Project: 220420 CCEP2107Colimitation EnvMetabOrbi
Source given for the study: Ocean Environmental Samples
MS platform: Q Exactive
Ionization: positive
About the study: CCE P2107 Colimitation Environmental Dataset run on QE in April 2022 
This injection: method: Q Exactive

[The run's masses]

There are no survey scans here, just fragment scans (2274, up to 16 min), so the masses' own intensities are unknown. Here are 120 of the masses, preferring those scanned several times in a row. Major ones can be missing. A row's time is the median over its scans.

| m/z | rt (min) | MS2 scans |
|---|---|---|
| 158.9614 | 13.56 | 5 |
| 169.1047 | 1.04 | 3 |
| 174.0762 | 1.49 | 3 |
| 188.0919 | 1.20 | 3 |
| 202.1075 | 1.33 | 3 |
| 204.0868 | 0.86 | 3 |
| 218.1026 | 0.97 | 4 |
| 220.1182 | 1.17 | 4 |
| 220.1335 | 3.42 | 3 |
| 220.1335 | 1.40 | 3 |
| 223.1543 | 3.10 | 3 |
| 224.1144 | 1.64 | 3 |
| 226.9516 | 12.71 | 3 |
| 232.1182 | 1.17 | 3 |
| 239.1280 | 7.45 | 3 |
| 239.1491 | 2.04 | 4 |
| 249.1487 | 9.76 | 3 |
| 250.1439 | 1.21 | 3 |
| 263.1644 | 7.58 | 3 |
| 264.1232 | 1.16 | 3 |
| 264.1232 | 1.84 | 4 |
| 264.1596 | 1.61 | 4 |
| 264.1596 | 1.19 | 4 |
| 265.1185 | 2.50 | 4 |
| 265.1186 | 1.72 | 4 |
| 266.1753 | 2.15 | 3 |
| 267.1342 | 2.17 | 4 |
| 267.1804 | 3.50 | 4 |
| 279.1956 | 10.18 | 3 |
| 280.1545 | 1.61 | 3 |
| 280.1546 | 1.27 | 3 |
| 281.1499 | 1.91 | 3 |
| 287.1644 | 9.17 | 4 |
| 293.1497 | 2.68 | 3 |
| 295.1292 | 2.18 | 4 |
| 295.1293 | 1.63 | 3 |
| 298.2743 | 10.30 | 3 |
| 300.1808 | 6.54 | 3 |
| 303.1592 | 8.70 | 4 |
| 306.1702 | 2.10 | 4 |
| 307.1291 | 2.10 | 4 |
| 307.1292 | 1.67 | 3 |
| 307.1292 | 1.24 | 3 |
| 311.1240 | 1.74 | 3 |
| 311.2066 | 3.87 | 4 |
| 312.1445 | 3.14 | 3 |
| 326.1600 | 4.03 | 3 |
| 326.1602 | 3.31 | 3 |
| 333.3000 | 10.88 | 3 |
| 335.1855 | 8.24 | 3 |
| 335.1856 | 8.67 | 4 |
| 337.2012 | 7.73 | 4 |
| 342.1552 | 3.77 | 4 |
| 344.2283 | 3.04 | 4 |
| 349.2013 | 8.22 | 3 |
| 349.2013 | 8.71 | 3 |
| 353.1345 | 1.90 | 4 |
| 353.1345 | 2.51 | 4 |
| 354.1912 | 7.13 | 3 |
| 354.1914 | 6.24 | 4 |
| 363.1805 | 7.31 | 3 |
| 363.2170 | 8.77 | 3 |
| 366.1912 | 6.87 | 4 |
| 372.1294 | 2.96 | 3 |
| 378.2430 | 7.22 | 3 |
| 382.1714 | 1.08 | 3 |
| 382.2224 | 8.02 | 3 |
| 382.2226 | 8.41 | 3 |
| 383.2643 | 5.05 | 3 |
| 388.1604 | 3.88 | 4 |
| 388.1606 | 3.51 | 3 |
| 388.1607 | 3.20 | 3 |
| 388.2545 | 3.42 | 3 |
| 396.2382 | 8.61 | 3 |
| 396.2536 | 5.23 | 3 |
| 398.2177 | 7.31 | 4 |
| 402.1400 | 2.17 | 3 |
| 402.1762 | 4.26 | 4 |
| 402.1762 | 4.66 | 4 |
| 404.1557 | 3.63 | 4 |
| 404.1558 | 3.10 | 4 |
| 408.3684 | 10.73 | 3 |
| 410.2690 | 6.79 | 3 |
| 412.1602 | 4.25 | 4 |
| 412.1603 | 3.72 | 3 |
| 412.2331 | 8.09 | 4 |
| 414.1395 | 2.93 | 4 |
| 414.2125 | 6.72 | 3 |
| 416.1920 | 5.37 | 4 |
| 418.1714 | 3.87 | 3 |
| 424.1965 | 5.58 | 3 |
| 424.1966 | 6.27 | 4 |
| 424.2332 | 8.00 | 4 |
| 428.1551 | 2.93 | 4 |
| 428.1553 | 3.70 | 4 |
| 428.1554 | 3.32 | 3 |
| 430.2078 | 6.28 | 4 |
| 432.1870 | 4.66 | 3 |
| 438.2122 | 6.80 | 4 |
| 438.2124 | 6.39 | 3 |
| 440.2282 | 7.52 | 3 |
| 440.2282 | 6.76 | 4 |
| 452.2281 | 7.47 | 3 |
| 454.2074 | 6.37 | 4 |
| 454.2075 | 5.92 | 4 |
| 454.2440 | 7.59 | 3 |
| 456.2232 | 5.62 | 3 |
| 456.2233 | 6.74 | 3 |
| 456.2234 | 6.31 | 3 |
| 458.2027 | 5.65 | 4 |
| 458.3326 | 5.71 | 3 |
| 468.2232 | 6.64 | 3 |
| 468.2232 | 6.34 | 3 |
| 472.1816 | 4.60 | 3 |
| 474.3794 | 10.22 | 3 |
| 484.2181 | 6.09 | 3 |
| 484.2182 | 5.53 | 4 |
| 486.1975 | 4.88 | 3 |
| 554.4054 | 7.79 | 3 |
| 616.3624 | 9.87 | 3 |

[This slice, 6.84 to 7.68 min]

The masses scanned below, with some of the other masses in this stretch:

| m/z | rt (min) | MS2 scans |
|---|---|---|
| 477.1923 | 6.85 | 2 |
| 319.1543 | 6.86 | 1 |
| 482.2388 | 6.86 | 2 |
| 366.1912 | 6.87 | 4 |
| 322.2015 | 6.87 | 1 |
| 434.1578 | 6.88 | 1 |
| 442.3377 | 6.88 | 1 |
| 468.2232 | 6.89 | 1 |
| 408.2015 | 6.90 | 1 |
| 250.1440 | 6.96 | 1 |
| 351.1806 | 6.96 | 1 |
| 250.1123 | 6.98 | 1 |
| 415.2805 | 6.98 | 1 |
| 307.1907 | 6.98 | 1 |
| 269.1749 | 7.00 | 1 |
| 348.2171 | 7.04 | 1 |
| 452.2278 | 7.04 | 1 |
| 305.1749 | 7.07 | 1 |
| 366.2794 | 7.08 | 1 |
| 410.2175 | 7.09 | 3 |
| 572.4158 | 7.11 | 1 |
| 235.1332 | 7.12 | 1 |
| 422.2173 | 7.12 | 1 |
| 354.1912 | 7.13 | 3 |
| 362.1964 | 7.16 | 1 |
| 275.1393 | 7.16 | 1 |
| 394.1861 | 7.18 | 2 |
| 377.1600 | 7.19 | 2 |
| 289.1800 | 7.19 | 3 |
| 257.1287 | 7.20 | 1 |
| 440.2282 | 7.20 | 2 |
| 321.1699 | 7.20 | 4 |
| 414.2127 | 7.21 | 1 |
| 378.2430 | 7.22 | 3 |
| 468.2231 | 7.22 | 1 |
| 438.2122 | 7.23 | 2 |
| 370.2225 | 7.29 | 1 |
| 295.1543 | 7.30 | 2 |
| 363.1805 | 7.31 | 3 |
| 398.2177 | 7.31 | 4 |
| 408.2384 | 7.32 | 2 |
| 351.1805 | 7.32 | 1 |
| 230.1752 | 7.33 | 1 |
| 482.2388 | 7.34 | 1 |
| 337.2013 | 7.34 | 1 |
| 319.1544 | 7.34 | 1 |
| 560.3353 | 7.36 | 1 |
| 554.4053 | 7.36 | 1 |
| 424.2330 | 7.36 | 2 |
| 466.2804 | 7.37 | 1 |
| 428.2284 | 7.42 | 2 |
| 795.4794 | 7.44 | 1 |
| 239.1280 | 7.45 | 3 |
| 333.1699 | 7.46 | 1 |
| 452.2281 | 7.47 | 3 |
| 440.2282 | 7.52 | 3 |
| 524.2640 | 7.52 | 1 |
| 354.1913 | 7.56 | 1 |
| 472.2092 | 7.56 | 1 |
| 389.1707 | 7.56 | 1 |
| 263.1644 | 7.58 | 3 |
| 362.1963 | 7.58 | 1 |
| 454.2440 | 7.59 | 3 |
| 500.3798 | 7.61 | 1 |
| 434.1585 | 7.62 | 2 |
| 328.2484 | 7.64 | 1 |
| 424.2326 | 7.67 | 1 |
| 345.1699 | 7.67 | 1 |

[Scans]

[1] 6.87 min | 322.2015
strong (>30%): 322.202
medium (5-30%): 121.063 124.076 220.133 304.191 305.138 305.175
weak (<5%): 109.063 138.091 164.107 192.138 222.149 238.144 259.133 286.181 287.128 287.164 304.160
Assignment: Composition C18H28NO4+; not identified further. Confidence 1.00.
Annotated peaks:
- m/z 124.076 C7H10NO+ (loss of C11H18O3)
- m/z 138.091 C8H12NO+ (loss of C10H16O3)
- m/z 164.107 C10H14NO+ (loss of C8H14O3)
- m/z 192.138 C12H18NO+ (loss of C6H10O3)
- m/z 220.133 C13H18NO2+ (loss of C5H10O2)
- m/z 222.149 C13H20NO2+ (loss of C5H8O2)
- m/z 238.144 C13H20NO3+ (loss of C5H8O)
- m/z 259.133 C16H19O3+
- m/z 286.181 C18H24NO2+ (loss of 2 H2O)
- m/z 287.164 C18H23O3+ (loss of H2O + NH3)
- m/z 304.191 C18H26NO3+ (loss of H2O)
- m/z 305.175 C18H25O4+ (loss of NH3)
- m/z 322.202 precursor

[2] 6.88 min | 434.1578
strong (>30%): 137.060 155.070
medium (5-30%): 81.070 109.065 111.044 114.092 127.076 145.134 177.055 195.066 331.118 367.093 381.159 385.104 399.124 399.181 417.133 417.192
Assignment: Ion C19H29ClNO8+, likely [M+NH4]+ of C19H25ClO8; structure open. Confidence 0.90.
Annotated peaks:
- m/z 81.070 C6H9+
- m/z 109.065 C7H9O+
- m/z 111.044 C6H7O2+
- m/z 127.076 C7H11O2+
- m/z 137.060 C8H9O2+
- m/z 155.070 C8H11O3+
- m/z 177.055 C10H9O3+
- m/z 195.066 C10H11O4+

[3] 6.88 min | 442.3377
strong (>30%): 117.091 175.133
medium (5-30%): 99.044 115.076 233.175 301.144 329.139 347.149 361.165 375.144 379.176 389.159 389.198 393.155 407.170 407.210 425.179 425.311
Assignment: [M+NH4]+ of C21H44O8; a weak lead is PPG (7), CC(O)COC(C)COC(C)COC(C)COC(C)COC(C)COC(C)CO or something close to it. This scan alone may not settle the call. Confidence 0.53.
Candidates for C21H44O8 [M+NH4]+, with the chance of each:
- PPG (7), CC(O)COC(C)COC(C)COC(C)COC(C)COC(C)COC(C)CO, p=7%
- OCCCOCCCOCCCOCCCOCCCOCCCOCCCO, p=3%
- other, p=90%
Annotated peaks:
- m/z 99.044 C5H7O2+
- m/z 115.076 C6H11O2+
- m/z 117.091 C6H13O2+
- m/z 175.133 C9H19O3+
- m/z 233.175 C12H25O4+
- m/z 425.311 C21H45O8+ (loss of NH3)

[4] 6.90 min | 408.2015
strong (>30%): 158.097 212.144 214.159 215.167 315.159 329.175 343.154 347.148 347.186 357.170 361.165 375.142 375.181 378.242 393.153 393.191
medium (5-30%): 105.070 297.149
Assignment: Composition C21H30NO7+; not identified further. This scan alone may not settle the call. Confidence 0.97.
Annotated peaks:
- m/z 105.070 C8H9+
- m/z 158.097 C11H12N+
- m/z 212.144 C15H18N+ (loss of C6H12O7)
- m/z 214.159 C15H20N+ (loss of C6H10O7)
- m/z 215.167 C15H21N+•
- m/z 297.149 C19H21O3+
- m/z 315.159 C19H23O4+ (loss of C2H7NO3)
- m/z 329.175 C20H25O4+ (loss of CH5NO3)
- m/z 343.154 C20H23O5+
- m/z 347.148 C19H23O6+ (loss of C2H7NO)
- m/z 347.186 C20H27O5+ (loss of CH3NO2)
- m/z 361.165 C20H25O6+ (loss of CH5NO)

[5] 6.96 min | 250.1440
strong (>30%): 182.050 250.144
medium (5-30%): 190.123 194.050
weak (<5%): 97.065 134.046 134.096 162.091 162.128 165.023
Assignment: Composition C14H20NO3+; not identified further. This scan alone may not settle the call. Some main peaks are unassigned, so the spectrum may be mixed.

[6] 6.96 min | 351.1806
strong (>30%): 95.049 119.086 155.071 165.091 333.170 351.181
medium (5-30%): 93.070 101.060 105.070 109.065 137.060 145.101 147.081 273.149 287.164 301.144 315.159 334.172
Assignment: Composition C19H27O6+; not identified further. Confidence 1.00.
Annotated peaks:
- m/z 93.070 C7H9+
- m/z 95.049 C6H7O+
- m/z 101.060 C5H9O2+
- m/z 105.070 C8H9+
- m/z 109.065 C7H9O+
- m/z 119.086 C9H11+
- m/z 137.060 C8H9O2+
- m/z 147.081 C10H11O+
- m/z 155.071 C8H11O3+ (loss of C11H16O3)
- m/z 165.091 C10H13O2+ (loss of C9H14O4)
- m/z 273.149 C17H21O3+ (loss of C2H6O3)
- m/z 287.164 C18H23O3+ (loss of CH2O2 + H2O)
- m/z 301.144 C18H21O4+
- m/z 315.159 C19H23O4+ (loss of 2 H2O)
- m/z 333.170 C19H25O5+ (loss of H2O)
- m/z 351.181 precursor

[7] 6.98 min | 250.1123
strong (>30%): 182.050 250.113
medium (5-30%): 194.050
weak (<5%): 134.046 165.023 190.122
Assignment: [M+H]+ of C11H15N5S, probably N-(3-methylbut-2-enyl)-2-methylsulfanyl-7H-purin-6-amine, CSc1nc(NCC=C(C)C)c2[nH]cnc2n1. Confidence 0.76.
Candidates for C11H15N5S [M+H]+, with the chance of each:
- N-(3-methylbut-2-enyl)-2-methylsulfanyl-7H-purin-6-amine, CSc1nc(NCC=C(C)C)c2[nH]cnc2n1, p=76%
- other, p=24%
Annotated peaks:
- m/z 182.050 C6H8N5S+ (loss of C5H8)
- m/z 194.050 C7H8N5S+ (loss of C4H8)
- m/z 250.113 precursor

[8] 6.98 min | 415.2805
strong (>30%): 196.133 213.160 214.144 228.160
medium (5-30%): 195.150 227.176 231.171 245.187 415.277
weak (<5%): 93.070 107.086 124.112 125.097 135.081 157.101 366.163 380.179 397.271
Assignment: Ion C21H39N2O6+, likely [M+H]+ of C21H38N2O6; structure open. Confidence 1.00.
Annotated peaks:
- m/z 195.150 C11H19N2O+
- m/z 196.133 C11H18NO2+
- m/z 213.160 C11H21N2O2+
- m/z 214.144 C11H20NO3+
- m/z 227.176 C12H23N2O2+ (loss of C9H16O4)
- m/z 228.160 C12H22NO3+ (loss of C9H17NO3)
- m/z 231.171 C11H23N2O3+ (loss of C10H16O3)
- m/z 245.187 C12H25N2O3+ (loss of C9H14O3)
- m/z 397.271 C21H37N2O5+ (loss of H2O)
- m/z 415.277 precursor

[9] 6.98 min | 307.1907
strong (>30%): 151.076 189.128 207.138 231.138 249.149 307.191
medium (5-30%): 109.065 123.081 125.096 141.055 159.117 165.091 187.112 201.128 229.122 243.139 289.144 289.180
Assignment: Composition C18H27O4+; not identified further. Confidence 1.00.
Annotated peaks:
- m/z 109.065 C7H9O+ (loss of C11H18O3)
- m/z 123.081 C8H11O+ (loss of C10H16O3)
- m/z 125.096 C8H13O+ (loss of C10H14O3)
- m/z 141.055 C7H9O3+ (loss of C11H18O)
- m/z 151.076 C9H11O2+ (loss of C9H16O2)
- m/z 159.117 C12H15+ (loss of C6H12O4)
- m/z 165.091 C10H13O2+ (loss of C8H14O2)
- m/z 187.112 C13H15O+ (loss of C5H12O3)
- m/z 189.128 C13H17O+ (loss of C5H10O3)
- m/z 201.128 C14H17O+ (loss of C4H10O3)
- m/z 207.138 C13H19O2+ (loss of C5H8O2)
- m/z 229.122 C15H17O2+
- m/z 231.138 C15H19O2+ (loss of C3H8O2)
- m/z 243.139 C16H19O2+
- m/z 249.149 C15H21O3+ (loss of C3H6O)
- m/z 289.180 C18H25O3+ (loss of H2O)
- m/z 307.191 precursor

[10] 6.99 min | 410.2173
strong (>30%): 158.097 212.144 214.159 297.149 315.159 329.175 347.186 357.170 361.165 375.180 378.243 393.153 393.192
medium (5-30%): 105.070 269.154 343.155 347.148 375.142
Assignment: Composition C21H32NO7+; not identified further. Confidence 1.00.
Annotated peaks:
- m/z 105.070 C8H9+
- m/z 158.097 C11H12N+
- m/z 212.144 C15H18N+ (loss of C6H14O7)
- m/z 214.159 C15H20N+ (loss of C6H12O7)
- m/z 269.154 C18H21O2+
- m/z 297.149 C19H21O3+
- m/z 315.159 C19H23O4+
- m/z 329.175 C20H25O4+
- m/z 343.155 C20H23O5+
- m/z 347.148 C19H23O6+
- m/z 347.186 C20H27O5+ (loss of CH5NO2)
- m/z 357.170 C21H25O5+ (loss of 2 H2O + NH3)
- m/z 361.165 C20H25O6+
- m/z 375.180 C21H27O6+ (loss of H2O + NH3)
- m/z 393.192 C21H29O7+ (loss of NH3)

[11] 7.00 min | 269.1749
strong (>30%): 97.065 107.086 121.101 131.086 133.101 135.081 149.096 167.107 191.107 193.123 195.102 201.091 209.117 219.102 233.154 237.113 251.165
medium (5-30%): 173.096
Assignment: Ion C15H25O4+, likely [M+H]+ of C15H24O4; structure open. Confidence 0.71.
Candidates for C15H24O4 [M+H]+, with the chance of each:
- CC1CCC2C(C)COC3OC4(C)CCC1C32OO4, p=15%
- other, p=85%
Annotated peaks:
- m/z 97.065 C6H9O+ (loss of C9H16O3)
- m/z 107.086 C8H11+ (loss of C7H14O4)
- m/z 121.101 C9H13+ (loss of C6H12O4)
- m/z 131.086 C10H11+
- m/z 133.101 C10H13+ (loss of C5H12O4)
- m/z 135.081 C9H11O+ (loss of C6H14O3)
- m/z 149.096 C10H13O+ (loss of C5H12O3)
- m/z 167.107 C10H15O2+ (loss of C5H10O2)
- m/z 173.096 C12H13O+
- m/z 191.107 C12H15O2+
- m/z 193.123 C12H17O2+ (loss of C3H8O2)
- m/z 195.102 C11H15O3+ (loss of C4H10O)
- m/z 209.117 C12H17O3+ (loss of C3H8O)
- m/z 233.154 C15H21O2+ (loss of 2 H2O)
- m/z 251.165 C15H23O3+ (loss of H2O)

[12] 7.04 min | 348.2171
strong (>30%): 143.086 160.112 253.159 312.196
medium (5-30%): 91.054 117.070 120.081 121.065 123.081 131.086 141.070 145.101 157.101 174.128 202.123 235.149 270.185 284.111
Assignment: Composition C20H30NO4+; not identified further. Confidence 1.00.
Annotated peaks:
- m/z 91.054 C7H7+
- m/z 117.070 C9H9+
- m/z 120.081 C8H10N+
- m/z 121.065 C8H9O+
- m/z 123.081 C8H11O+
- m/z 131.086 C10H11+
- m/z 141.070 C11H9+
- m/z 143.086 C11H11+
- m/z 157.101 C12H13+ (loss of C8H17NO4)
- m/z 160.112 C11H14N+ (loss of C9H16O4)
- m/z 174.128 C12H16N+ (loss of C8H14O4)
- m/z 202.123 C13H16NO+ (loss of C7H14O3)
- m/z 235.149 C18H19+
- m/z 253.159 C18H21O+
- m/z 270.185 C18H24NO+ (loss of C2H6O3)
- m/z 312.196 C20H26NO2+ (loss of 2 H2O)

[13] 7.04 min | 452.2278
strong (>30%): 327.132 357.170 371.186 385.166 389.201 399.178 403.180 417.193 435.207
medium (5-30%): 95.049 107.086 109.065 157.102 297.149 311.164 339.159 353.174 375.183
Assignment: Composition C23H34NO8+; not identified further. Confidence 1.00.
Annotated peaks:
- m/z 95.049 C6H7O+
- m/z 107.086 C8H11+
- m/z 109.065 C7H9O+
- m/z 157.102 C12H13+
- m/z 311.164 C20H23O3+
- m/z 327.132 C15H21NO7+•
- m/z 339.159 C21H23O4+
- m/z 353.174 C22H25O4+
- m/z 357.170 C21H25O5+
- m/z 371.186 C22H27O5+

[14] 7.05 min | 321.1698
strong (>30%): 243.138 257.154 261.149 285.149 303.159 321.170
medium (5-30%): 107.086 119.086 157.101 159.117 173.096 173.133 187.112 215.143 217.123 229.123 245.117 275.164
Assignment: Composition C18H25O5+; not identified further. Confidence 1.00.
Annotated peaks:
- m/z 107.086 C8H11+
- m/z 119.086 C9H11+
- m/z 157.101 C12H13+ (loss of C6H12O5)
- m/z 159.117 C12H15+ (loss of C6H10O5)
- m/z 173.096 C12H13O+ (loss of C6H12O4)
- m/z 173.133 C13H17+ (loss of C5H8O5)
- m/z 187.112 C13H15O+ (loss of C5H10O4)
- m/z 215.143 C15H19O+ (loss of C3H6O4)
- m/z 217.123 C14H17O2+ (loss of C4H8O3)
- m/z 229.123 C15H17O2+ (loss of C3H8O3)
- m/z 243.138 C16H19O2+ (loss of C2H6O3)
- m/z 245.117 C15H17O3+ (loss of C3H8O2)
- m/z 257.154 C17H21O2+ (loss of CH2O2 + H2O)
- m/z 261.149 C16H21O3+ (loss of C2H4O2)
- m/z 275.164 C17H23O3+ (loss of CH2O2)
- m/z 285.149 C18H21O3+ (loss of 2 H2O)
- m/z 303.159 C18H23O4+ (loss of H2O)
- m/z 321.170 precursor

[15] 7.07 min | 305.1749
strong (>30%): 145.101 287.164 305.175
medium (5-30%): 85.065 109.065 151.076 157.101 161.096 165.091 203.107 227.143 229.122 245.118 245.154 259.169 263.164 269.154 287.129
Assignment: Composition C18H25O4+; not identified further. Confidence 1.00.
Annotated peaks:
- m/z 85.065 C5H9O+
- m/z 109.065 C7H9O+ (loss of C11H16O3)
- m/z 151.076 C9H11O2+ (loss of C9H14O2)
- m/z 157.101 C12H13+ (loss of C6H12O4)
- m/z 161.096 C11H13O+ (loss of C7H12O3)
- m/z 165.091 C10H13O2+ (loss of C8H12O2)
- m/z 203.107 C13H15O2+ (loss of C5H10O2)
- m/z 227.143 C16H19O+ (loss of C2H6O3)
- m/z 229.122 C15H17O2+ (loss of C3H8O2)
- m/z 245.118 C15H17O3+ (loss of C3H8O)
- m/z 245.154 C16H21O2+ (loss of C2H4O2)
- m/z 259.169 C17H23O2+ (loss of CH2O2)
- m/z 263.164 C16H23O3+ (loss of C2H2O)
- m/z 269.154 C18H21O2+ (loss of 2 H2O)
- m/z 287.164 C18H23O3+ (loss of H2O)
- m/z 305.175 precursor

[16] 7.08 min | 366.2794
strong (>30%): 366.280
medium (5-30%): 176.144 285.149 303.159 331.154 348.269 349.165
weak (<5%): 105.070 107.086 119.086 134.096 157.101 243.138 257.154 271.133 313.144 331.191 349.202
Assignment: Losses from the precursor: H2O to 348.269. Fragments with one fitting formula: 157.101 C12H13+, 134.096 C9H12N+, 119.086 C9H11+, 107.086 C8H11+, 105.070 C8H9+. No confident formula. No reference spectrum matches.

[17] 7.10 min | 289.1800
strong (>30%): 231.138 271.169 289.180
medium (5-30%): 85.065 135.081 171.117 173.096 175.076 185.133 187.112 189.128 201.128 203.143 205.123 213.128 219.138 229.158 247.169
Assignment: Composition C18H25O3+; not identified further. Confidence 1.00.
Annotated peaks:
- m/z 85.065 C5H9O+
- m/z 135.081 C9H11O+ (loss of C9H14O2)
- m/z 171.117 C13H15+ (loss of C5H10O3)
- m/z 173.096 C12H13O+ (loss of C6H12O2)
- m/z 175.076 C11H11O2+ (loss of C7H14O)
- m/z 185.133 C14H17+ (loss of C4H8O3)
- m/z 187.112 C13H15O+ (loss of C5H10O2)
- m/z 189.128 C13H17O+ (loss of C5H8O2)
- m/z 201.128 C14H17O+ (loss of C4H8O2)
- m/z 203.143 C14H19O+ (loss of C4H6O2)
- m/z 205.123 C13H17O2+ (loss of C5H8O)
- m/z 213.128 C15H17O+ (loss of C3H8O2)
- m/z 219.138 C14H19O2+ (loss of C4H6O)
- m/z 229.158 C16H21O+ (loss of C2H4O2)
- m/z 231.138 C15H19O2+ (loss of C3H6O)
- m/z 247.169 C16H23O2+ (loss of C2H2O)
- m/z 271.169 C18H23O2+ (loss of H2O)
- m/z 289.180 precursor

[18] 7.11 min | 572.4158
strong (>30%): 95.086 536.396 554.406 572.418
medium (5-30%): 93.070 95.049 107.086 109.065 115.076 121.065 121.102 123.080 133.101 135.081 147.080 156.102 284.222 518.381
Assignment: Ion C31H58NO8+, likely [M+H]+ of C31H57NO8; structure open. Confidence 0.73.
Annotated peaks:
- m/z 93.070 C7H9+
- m/z 95.049 C6H7O+
- m/z 95.086 C7H11+
- m/z 107.086 C8H11+
- m/z 109.065 C7H9O+
- m/z 115.076 C6H11O2+
- m/z 121.065 C8H9O+
- m/z 121.102 C9H13+
- m/z 123.080 C8H11O+
- m/z 133.101 C10H13+
- m/z 135.081 C9H11O+
- m/z 147.080 C10H11O+
- m/z 156.102 C8H14NO2+
- m/z 284.222 C16H30NO3+
- m/z 536.396 C31H54NO6+ (loss of 2 H2O)
- m/z 554.406 C31H56NO7+ (loss of H2O)
- m/z 572.418 precursor

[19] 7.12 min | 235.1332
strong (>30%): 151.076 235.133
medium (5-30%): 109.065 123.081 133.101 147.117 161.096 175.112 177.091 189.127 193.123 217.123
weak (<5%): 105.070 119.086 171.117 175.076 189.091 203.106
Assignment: Composition C14H19O3+; not identified further. Confidence 1.00.
Annotated peaks:
- m/z 105.070 C8H9+ (loss of C6H10O3)
- m/z 109.065 C7H9O+ (loss of C7H10O2)
- m/z 119.086 C9H11+ (loss of C5H8O3)
- m/z 123.081 C8H11O+ (loss of C6H8O2)
- m/z 133.101 C10H13+ (loss of C4H6O3)
- m/z 147.117 C11H15+ (loss of C3H4O3)
- m/z 151.076 C9H11O2+ (loss of C5H8O)
- m/z 161.096 C11H13O+ (loss of C3H6O2)
- m/z 171.117 C13H15+ (loss of CH2O2 + H2O)
- m/z 175.076 C11H11O2+ (loss of C3H8O)
- m/z 175.112 C12H15O+ (loss of C2H4O2)
- m/z 177.091 C11H13O2+ (loss of C3H6O)
- m/z 189.091 C12H13O2+ (loss of C2H6O)
- m/z 189.127 C13H17O+ (loss of CH2O2)
- m/z 193.123 C12H17O2+ (loss of C2H2O)
- m/z 203.106 C13H15O2+ (loss of CH4O)
- m/z 217.123 C14H17O2+ (loss of H2O)
- m/z 235.133 precursor

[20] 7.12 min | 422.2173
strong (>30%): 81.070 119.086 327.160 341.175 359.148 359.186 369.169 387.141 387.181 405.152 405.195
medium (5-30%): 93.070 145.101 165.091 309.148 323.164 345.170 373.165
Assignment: Ion C22H32NO7+, likely [M+NH4]+ of C22H28O7; structure open. Confidence 0.95.
Annotated peaks:
- m/z 81.070 C6H9+
- m/z 93.070 C7H9+
- m/z 119.086 C9H11+
- m/z 165.091 C10H13O2+
- m/z 309.148 C20H21O3+
- m/z 323.164 C21H23O3+
- m/z 327.160 C20H23O4+
- m/z 341.175 C21H25O4+
- m/z 345.170 C20H25O5+ (loss of C2H7NO2)
- m/z 359.148 C20H23O6+
- m/z 359.186 C21H27O5+ (loss of CH5NO2)
- m/z 369.169 C22H25O5+ (loss of 2 H2O + NH3)
- m/z 373.165 C21H25O6+
- m/z 387.181 C22H27O6+ (loss of H2O + NH3)

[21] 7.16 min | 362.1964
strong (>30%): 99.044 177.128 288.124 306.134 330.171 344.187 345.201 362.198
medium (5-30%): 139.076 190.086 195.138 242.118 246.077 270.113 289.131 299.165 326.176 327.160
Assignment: Ion C20H28NO5+, likely [M+H]+ of C20H27NO5; structure open. Confidence 0.86.
Annotated peaks:
- m/z 99.044 C5H7O2+
- m/z 139.076 C8H11O2+
- m/z 177.128 C12H17O+ (loss of C8H11NO4)
- m/z 190.086 C11H12NO2+ (loss of C9H16O3)
- m/z 195.138 C12H19O2+ (loss of C8H9NO3)
- m/z 242.118 C15H16NO2+ (loss of C5H12O3)
- m/z 246.077 C13H12NO4+ (loss of C7H16O)
- m/z 288.124 C16H18NO4+ (loss of C4H10O)
- m/z 289.131 C16H19NO4+•
- m/z 299.165 C19H23O3+ (loss of CH5NO2)
- m/z 306.134 C16H20NO5+ (loss of C4H8)
- m/z 326.176 C20H24NO3+ (loss of 2 H2O)
- m/z 327.160 C20H23O4+ (loss of H2O + NH3)
- m/z 330.171 C19H24NO4+ (loss of CH4O)
- m/z 344.187 C20H26NO4+ (loss of H2O)
- m/z 362.198 precursor

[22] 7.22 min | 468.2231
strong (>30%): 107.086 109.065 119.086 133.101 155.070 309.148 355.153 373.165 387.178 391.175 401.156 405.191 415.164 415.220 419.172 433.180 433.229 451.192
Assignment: Composition C23H34NO9+; not identified further. Confidence 1.00.
Annotated peaks:
- m/z 107.086 C8H11+
- m/z 109.065 C7H9O+
- m/z 119.086 C9H11+
- m/z 133.101 C10H13+
- m/z 155.070 C8H11O3+
- m/z 309.148 C20H21O3+
- m/z 355.153 C21H23O5+
- m/z 373.165 C21H25O6+
- m/z 391.175 C21H27O7+ (loss of C2H7NO2)
- m/z 405.191 C22H29O7+ (loss of CH5NO2)
- m/z 415.220 C20H33NO8+•

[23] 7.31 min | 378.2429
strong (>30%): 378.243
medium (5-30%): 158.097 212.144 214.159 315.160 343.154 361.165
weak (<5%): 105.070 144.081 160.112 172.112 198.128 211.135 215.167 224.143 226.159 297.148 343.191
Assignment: Best ion formula, uncertain: C25H32NO2+. This scan alone may not settle the call. Confidence 0.84.
Annotated peaks:
- m/z 105.070 C8H9+
- m/z 144.081 C10H10N+
- m/z 158.097 C11H12N+
- m/z 160.112 C11H14N+
- m/z 172.112 C12H14N+
- m/z 198.128 C14H16N+ (loss of C11H16O2)
- m/z 211.135 C15H17N+•
- m/z 212.144 C15H18N+ (loss of C10H14O2)
- m/z 214.159 C15H20N+ (loss of C10H12O2)
- m/z 215.167 C15H21N+•
- m/z 224.143 C16H18N+ (loss of C9H14O2)
- m/z 226.159 C16H20N+ (loss of C9H12O2)
- m/z 378.243 precursor

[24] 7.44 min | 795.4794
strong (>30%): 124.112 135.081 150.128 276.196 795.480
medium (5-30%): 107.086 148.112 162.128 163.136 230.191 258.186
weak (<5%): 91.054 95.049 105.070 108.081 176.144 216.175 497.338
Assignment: Fragments with one fitting formula: 162.128 C11H16N+, 150.128 C10H16N+, 148.112 C10H14N+, 135.081 C9H11O+, 124.112 C8H14N+, 107.086 C8H11+. No confident formula. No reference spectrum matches.

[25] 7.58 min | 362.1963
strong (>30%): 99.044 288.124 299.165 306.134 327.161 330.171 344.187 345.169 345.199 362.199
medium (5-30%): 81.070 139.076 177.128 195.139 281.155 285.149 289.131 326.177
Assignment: Losses from the precursor: NH3 to 345.169, CH4O to 330.171, C4H8 to 306.134. Fragments with one fitting formula: 139.076 C8H11O2+, 99.044 C5H7O2+, 81.070 C6H9+. No confident formula. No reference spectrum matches.

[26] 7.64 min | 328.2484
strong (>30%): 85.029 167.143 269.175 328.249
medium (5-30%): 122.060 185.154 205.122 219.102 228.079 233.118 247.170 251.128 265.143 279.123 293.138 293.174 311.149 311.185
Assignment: Ion C18H34NO4+, likely [M+H]+ of C18H33NO4; structure open. Confidence 0.82.
Annotated peaks:
- m/z 85.029 C4H5O2+
- m/z 122.060 C7H8NO+
- m/z 167.143 C11H19O+ (loss of C7H15NO3)
- m/z 185.154 C11H21O2+ (loss of C7H13NO2)
- m/z 247.170 C16H23O2+
- m/z 269.175 C15H25O4+ (loss of C3H9N)
- m/z 328.249 precursor

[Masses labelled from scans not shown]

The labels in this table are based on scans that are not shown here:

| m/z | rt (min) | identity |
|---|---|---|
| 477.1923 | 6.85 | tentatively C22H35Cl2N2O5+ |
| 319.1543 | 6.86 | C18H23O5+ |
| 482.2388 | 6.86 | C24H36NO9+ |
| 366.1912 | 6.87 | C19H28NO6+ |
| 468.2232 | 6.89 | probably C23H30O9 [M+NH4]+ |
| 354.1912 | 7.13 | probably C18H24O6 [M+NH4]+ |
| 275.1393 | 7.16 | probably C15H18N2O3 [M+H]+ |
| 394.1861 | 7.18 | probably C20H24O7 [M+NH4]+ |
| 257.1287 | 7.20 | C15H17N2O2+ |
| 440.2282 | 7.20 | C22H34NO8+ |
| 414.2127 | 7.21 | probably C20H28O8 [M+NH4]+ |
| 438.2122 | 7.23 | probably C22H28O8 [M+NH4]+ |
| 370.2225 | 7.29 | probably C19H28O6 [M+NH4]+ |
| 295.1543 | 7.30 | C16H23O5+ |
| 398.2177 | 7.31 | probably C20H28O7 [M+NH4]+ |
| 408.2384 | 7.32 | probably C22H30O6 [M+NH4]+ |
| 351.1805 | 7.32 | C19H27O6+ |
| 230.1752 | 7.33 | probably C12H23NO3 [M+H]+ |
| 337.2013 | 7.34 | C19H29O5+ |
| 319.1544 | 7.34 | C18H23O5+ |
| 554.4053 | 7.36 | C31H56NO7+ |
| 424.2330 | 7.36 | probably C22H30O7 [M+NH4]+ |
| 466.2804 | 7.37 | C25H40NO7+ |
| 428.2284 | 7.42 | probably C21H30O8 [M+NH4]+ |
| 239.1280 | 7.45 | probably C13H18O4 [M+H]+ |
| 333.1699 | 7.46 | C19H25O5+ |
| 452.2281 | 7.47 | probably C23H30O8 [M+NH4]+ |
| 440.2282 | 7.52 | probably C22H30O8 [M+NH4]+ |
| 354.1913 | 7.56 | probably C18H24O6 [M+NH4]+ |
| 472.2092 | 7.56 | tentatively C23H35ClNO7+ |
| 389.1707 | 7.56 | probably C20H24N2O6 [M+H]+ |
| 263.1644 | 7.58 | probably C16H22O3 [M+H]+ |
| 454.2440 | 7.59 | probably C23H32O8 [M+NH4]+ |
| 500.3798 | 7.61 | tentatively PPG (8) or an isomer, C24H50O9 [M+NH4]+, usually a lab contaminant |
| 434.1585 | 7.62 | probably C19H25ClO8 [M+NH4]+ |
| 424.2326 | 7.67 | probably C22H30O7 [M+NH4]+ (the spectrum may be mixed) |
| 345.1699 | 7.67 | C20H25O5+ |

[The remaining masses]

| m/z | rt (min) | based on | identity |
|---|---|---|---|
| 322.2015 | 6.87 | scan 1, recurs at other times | C18H28NO4+ (perhaps background, or a peak's tail) |
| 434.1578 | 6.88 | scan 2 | probably C19H25ClO8 [M+NH4]+ |
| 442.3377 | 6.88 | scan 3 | tentatively PPG (7) or an isomer, C21H44O8 [M+NH4]+, usually a lab contaminant |
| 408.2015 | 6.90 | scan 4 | probably C21H30NO7+ |
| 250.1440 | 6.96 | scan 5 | probably C14H20NO3+ (the spectrum may be mixed) |
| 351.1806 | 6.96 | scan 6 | C19H27O6+ |
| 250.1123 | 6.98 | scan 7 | likely N-(3-methylbut-2-enyl)-2-methylsulfanyl-7H-purin-6-amine, C11H15N5S [M+H]+ |
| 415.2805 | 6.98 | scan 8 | probably C21H38N2O6 [M+H]+ |
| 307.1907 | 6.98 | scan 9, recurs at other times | C18H27O4+ (perhaps background, or a peak's tail) |
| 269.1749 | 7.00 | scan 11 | probably C15H24O4 [M+H]+ |
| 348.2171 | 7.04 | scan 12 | C20H30NO4+ |
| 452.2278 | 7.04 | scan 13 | C23H34NO8+ |
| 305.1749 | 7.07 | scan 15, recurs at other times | C18H25O4+ (perhaps background, or a peak's tail) |
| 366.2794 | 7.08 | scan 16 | no label |
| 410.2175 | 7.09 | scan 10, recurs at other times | C21H32NO7+ (perhaps background, or a peak's tail) |
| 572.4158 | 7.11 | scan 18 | probably C31H57NO8 [M+H]+ |
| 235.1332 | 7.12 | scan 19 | C14H19O3+ |
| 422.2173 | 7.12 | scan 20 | probably C22H28O7 [M+NH4]+ |
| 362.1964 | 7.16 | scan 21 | probably C20H27NO5 [M+H]+ |
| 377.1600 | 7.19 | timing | probably [M+H]+ of the molecule that gives 394.1861 (C20H24O7) |
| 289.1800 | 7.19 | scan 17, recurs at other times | C18H25O3+ (perhaps background, or a peak's tail) |
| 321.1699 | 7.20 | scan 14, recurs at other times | C18H25O5+ (perhaps background, or a peak's tail) |
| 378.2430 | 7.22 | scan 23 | tentatively C25H32NO2+ |
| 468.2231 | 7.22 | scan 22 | C23H34NO9+ |
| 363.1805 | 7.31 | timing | probably [M+H-H2O]+ of the molecule that gives 398.2177 (C20H28O7) |
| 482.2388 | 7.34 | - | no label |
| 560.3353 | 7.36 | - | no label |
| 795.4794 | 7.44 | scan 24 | no label |
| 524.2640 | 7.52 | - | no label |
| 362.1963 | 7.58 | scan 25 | no label |
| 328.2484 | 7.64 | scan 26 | probably C18H33NO4 [M+H]+ |

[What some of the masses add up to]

- At 7.18 min, 2 masses probably come from one molecule, C20H24O7: 394.1861 [M+NH4]+ and 377.1600 [M+H]+.
- At 7.31 min, 2 masses probably come from one molecule, C20H28O7: 398.2177 [M+NH4]+ and 363.1805 [M+H-H2O]+.